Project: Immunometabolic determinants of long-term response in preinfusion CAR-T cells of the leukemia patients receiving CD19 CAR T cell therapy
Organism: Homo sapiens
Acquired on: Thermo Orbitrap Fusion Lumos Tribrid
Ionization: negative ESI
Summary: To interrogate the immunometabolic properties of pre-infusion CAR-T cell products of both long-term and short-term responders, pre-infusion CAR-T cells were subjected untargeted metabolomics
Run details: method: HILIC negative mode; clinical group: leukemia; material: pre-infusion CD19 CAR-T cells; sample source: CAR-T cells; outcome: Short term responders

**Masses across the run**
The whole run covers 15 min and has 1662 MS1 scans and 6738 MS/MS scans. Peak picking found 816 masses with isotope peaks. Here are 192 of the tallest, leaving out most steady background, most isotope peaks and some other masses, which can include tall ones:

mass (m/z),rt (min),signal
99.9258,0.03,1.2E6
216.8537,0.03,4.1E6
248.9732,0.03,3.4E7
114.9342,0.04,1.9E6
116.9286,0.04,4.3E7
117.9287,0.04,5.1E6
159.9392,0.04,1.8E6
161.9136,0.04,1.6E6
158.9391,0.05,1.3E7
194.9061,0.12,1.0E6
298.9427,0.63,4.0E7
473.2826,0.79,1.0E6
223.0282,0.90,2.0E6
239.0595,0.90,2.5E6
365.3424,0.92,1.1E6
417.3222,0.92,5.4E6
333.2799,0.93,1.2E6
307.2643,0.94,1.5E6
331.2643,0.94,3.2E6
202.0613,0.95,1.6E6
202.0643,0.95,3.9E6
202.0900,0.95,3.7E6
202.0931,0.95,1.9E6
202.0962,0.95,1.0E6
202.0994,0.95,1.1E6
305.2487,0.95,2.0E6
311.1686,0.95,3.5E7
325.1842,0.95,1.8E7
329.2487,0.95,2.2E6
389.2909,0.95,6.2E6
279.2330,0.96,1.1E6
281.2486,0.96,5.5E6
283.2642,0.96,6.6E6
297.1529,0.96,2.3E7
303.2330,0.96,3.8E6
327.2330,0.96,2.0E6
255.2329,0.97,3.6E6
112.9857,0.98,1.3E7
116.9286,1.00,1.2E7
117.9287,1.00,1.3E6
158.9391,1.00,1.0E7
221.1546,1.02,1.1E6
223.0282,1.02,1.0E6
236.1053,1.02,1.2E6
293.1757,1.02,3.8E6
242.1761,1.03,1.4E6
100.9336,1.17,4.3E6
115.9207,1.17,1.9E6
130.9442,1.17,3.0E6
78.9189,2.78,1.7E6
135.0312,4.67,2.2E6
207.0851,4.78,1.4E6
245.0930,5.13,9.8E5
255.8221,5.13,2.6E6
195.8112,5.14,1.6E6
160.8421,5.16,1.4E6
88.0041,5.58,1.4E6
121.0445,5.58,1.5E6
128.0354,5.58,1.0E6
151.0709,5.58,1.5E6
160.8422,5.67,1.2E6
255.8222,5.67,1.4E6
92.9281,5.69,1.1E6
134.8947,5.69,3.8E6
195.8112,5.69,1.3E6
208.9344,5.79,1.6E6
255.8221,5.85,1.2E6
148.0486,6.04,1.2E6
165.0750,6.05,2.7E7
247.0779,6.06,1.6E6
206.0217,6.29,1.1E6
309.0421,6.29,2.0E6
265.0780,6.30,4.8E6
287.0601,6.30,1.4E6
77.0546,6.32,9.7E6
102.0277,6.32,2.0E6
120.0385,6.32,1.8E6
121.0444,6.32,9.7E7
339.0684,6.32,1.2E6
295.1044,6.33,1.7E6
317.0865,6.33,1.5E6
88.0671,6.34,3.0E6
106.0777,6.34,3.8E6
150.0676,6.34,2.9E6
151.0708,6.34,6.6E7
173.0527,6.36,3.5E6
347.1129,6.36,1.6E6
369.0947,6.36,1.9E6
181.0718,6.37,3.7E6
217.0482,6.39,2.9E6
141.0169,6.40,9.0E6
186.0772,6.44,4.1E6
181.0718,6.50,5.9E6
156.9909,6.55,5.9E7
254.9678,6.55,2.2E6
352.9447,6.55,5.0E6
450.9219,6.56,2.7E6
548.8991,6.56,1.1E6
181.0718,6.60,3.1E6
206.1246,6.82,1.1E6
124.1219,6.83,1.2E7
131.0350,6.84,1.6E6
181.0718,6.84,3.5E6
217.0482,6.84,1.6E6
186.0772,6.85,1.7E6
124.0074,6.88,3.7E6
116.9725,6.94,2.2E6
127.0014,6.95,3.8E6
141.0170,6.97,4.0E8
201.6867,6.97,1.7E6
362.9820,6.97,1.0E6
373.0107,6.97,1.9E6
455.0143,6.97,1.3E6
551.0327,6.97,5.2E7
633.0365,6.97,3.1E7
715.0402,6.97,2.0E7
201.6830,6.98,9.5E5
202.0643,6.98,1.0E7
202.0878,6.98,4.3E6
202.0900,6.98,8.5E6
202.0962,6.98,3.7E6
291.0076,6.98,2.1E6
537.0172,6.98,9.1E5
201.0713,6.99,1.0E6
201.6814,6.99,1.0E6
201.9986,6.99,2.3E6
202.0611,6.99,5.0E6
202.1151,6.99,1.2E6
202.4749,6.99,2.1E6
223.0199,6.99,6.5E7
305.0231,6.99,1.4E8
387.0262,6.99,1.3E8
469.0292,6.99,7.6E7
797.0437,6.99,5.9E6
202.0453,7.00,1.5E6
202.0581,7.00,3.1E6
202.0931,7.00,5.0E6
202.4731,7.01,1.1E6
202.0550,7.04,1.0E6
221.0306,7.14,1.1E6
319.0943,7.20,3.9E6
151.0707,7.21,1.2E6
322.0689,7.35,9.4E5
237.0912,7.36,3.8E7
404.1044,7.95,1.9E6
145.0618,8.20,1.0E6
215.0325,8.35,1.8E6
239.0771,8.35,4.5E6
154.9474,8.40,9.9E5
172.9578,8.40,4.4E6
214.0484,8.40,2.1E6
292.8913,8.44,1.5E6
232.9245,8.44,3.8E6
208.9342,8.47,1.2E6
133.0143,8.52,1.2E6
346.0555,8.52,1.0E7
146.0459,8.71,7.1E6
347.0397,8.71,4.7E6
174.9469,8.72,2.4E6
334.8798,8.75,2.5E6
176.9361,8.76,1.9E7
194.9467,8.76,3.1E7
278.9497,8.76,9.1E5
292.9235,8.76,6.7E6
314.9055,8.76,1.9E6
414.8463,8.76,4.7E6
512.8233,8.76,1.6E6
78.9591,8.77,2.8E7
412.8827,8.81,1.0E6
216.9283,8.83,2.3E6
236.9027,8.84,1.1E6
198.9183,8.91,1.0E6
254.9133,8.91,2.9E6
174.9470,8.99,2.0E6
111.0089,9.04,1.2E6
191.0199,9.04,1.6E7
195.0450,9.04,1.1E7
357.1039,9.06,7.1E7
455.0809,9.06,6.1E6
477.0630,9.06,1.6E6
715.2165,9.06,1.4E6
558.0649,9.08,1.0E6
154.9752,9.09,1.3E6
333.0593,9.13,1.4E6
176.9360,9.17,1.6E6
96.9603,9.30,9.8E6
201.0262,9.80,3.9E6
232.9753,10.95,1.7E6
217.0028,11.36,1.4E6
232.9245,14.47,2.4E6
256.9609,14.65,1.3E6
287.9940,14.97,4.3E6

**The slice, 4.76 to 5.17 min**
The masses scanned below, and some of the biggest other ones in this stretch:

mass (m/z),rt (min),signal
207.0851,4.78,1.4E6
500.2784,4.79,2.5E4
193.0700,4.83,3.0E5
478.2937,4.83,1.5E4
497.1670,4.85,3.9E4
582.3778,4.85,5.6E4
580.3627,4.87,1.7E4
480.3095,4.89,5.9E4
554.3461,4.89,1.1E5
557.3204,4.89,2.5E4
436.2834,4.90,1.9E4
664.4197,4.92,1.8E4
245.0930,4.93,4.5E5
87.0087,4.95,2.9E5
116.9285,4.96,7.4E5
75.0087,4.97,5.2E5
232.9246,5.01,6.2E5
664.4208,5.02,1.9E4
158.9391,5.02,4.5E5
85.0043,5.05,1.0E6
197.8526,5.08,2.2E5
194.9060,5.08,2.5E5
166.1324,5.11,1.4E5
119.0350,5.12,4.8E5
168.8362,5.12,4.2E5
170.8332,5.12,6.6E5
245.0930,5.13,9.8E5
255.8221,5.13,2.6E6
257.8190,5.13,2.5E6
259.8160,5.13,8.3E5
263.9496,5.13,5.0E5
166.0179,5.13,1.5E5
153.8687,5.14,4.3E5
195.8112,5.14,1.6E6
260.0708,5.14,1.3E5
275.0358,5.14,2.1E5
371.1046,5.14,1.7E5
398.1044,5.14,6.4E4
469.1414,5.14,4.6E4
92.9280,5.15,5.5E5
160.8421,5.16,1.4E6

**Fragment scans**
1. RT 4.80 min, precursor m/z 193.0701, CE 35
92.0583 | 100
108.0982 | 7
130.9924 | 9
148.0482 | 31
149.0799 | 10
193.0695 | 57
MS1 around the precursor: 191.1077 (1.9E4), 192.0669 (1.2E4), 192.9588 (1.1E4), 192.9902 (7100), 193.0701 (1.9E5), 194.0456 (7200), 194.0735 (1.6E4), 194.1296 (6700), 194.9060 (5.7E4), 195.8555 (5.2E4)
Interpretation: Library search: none. Formula: undetermined. Losses from the precursor: CO2 to 149.0799, CH3NO to 148.0482.

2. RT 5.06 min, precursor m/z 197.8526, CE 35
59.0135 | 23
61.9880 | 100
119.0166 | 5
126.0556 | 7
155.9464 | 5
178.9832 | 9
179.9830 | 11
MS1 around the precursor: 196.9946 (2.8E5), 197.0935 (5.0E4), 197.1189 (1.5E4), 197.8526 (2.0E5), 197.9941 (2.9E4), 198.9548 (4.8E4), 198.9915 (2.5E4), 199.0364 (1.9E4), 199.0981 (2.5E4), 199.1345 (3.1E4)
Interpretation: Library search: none. Formula: undetermined.

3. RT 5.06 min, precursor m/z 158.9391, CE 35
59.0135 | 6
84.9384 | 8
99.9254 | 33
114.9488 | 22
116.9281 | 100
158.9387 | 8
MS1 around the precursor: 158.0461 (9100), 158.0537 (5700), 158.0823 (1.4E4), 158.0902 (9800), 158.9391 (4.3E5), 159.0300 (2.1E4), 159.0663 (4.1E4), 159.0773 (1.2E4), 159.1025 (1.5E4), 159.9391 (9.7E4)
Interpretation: Likely inorganic or metal-containing ion. (p = 0.80)

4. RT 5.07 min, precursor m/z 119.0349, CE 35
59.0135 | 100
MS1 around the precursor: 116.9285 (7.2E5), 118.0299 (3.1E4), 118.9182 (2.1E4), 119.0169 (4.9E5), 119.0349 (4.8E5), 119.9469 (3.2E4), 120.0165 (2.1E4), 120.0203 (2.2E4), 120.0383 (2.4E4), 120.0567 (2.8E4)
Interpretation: Composition C4H7O4-; not identified further. Another ion of the same compound would help confirm this. (p = 0.98) The spectrum may be mixed.
Fragment ions:
  m/z 59.0135 C2H3O2- (C2H4O2 lost)

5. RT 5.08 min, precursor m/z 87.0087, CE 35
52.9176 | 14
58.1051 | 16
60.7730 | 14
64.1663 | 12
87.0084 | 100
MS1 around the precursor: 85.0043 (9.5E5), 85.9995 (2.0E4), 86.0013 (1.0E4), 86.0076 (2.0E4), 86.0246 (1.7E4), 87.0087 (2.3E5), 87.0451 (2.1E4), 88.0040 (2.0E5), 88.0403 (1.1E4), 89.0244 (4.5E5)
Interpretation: Composition C3H3O3-; not identified further. This scan alone may not settle the call.

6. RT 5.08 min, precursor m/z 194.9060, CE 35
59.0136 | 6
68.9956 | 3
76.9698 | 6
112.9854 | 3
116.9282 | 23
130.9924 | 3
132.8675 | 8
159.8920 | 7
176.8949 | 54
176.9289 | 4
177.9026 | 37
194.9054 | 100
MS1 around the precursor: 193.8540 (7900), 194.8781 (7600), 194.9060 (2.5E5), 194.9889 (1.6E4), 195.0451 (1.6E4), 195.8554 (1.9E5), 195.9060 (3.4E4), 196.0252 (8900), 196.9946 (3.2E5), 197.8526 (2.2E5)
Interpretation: Likely inorganic or metal-containing ion. (p = 0.80)

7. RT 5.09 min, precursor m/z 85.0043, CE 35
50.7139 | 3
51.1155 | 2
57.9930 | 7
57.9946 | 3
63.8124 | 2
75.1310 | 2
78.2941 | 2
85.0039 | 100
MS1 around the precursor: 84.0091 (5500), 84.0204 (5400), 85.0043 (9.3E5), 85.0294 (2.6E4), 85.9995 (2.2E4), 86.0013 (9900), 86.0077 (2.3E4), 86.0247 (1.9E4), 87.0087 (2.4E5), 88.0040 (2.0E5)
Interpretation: Composition C2HN2O2-; not identified further. This scan alone may not settle the call.

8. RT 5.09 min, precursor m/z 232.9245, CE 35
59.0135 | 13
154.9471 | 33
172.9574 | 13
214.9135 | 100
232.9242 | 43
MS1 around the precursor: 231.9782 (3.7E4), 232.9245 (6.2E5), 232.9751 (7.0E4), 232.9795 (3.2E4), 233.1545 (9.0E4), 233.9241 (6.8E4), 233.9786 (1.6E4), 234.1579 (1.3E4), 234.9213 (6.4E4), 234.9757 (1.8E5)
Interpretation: Likely inorganic or metal-containing ion. (p = 0.80)

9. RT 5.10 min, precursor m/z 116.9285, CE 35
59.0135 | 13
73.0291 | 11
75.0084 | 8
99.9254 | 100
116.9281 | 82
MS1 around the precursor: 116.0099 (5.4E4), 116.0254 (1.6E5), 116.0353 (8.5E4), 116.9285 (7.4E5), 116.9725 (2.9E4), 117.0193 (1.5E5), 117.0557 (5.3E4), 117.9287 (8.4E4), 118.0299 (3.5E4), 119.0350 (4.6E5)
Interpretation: Likely inorganic or metal-containing ion. This scan alone may not settle the call. (p = 0.78)

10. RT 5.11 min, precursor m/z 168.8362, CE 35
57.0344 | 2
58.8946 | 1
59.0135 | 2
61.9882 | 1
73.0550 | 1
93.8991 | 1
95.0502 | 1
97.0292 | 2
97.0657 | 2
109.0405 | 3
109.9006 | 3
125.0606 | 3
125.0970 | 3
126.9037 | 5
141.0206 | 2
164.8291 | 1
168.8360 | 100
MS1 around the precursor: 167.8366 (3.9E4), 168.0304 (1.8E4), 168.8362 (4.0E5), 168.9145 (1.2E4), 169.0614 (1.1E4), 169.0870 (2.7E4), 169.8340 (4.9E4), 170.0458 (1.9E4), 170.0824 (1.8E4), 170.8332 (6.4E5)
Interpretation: Likely inorganic or metal-containing ion. This scan alone may not settle the call. (p = 0.78)

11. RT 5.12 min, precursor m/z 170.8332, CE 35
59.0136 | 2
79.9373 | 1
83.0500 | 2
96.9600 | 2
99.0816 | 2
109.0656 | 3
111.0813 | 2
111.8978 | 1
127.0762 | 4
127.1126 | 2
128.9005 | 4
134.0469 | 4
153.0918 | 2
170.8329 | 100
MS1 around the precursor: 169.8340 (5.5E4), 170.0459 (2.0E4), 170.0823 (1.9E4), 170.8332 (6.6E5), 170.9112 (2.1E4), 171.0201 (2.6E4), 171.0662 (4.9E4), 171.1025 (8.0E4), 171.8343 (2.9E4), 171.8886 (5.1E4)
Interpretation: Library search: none. Formula: undetermined.

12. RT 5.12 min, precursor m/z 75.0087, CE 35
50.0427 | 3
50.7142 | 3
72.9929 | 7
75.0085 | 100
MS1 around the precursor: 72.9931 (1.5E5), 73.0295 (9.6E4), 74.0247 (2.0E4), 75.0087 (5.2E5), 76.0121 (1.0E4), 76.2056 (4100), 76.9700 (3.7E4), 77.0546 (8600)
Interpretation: Composition C2H3O3-; not identified further. This scan alone may not settle the call.

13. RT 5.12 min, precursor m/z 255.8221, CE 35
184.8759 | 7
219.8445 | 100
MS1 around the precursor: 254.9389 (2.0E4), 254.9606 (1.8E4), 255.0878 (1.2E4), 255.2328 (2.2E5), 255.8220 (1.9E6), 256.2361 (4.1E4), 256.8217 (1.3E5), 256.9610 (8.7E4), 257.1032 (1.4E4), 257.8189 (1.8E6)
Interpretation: Likely inorganic or metal-containing ion. (p = 0.80)

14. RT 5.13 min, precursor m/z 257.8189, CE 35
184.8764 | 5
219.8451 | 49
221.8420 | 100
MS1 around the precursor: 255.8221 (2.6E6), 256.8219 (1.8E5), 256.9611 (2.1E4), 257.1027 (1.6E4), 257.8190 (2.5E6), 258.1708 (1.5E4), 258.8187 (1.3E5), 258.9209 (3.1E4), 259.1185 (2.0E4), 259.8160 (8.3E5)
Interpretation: Likely inorganic or metal-containing ion. (p = 0.80)

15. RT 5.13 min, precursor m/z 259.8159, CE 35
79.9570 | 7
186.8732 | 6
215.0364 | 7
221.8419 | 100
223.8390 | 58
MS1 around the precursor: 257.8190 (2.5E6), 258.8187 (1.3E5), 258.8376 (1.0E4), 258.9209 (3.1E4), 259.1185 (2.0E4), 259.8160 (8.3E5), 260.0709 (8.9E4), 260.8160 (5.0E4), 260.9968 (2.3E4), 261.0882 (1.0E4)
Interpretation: Likely inorganic or metal-containing ion. (p = 0.80)

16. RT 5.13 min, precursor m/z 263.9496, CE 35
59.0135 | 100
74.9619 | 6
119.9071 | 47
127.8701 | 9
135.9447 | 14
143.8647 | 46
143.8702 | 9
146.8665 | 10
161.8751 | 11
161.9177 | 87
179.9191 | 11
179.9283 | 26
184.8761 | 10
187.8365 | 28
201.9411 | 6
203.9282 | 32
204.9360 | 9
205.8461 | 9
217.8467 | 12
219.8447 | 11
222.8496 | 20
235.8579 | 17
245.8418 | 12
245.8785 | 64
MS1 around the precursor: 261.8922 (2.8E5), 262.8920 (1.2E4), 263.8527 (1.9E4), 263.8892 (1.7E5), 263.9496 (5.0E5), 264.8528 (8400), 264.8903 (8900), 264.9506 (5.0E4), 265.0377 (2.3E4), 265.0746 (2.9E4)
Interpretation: Likely inorganic or metal-containing ion. (p = 0.80)

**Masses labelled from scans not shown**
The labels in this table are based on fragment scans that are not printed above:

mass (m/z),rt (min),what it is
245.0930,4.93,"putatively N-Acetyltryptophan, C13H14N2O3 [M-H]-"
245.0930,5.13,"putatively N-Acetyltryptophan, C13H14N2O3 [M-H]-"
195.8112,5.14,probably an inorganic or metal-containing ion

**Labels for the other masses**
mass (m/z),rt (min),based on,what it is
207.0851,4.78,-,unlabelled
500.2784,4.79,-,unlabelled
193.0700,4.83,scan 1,unlabelled
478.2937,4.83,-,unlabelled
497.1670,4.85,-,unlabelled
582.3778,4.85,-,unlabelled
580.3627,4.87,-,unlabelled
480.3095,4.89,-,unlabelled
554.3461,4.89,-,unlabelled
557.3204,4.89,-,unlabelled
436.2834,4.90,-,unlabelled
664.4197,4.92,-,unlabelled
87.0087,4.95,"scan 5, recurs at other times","probably C3H3O3- (perhaps background, or a peak's tail)"
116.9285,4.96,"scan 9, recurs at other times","probably an inorganic or metal-containing ion (perhaps background, or a peak's tail)"
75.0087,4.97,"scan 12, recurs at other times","probably C2H3O3- (perhaps background, or a peak's tail)"
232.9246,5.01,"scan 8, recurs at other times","probably an inorganic or metal-containing ion (perhaps background, or a peak's tail)"
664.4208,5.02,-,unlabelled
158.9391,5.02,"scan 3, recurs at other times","probably an inorganic or metal-containing ion (perhaps background, or a peak's tail)"
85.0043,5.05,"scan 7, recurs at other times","probably C2HN2O2- (perhaps background, or a peak's tail)"
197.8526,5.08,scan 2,unlabelled
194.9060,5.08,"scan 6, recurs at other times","probably an inorganic or metal-containing ion (perhaps background, or a peak's tail)"
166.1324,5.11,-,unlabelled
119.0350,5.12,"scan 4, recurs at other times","probably C4H7O4- (the spectrum may be mixed) (perhaps background, or a peak's tail)"
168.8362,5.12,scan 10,probably an inorganic or metal-containing ion
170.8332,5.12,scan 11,unlabelled
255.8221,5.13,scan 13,probably an inorganic or metal-containing ion
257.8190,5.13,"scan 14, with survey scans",probably an isotope peak of 255.8221
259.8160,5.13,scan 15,probably an inorganic or metal-containing ion
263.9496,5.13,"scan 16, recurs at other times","probably an inorganic or metal-containing ion (perhaps background, or a peak's tail)"
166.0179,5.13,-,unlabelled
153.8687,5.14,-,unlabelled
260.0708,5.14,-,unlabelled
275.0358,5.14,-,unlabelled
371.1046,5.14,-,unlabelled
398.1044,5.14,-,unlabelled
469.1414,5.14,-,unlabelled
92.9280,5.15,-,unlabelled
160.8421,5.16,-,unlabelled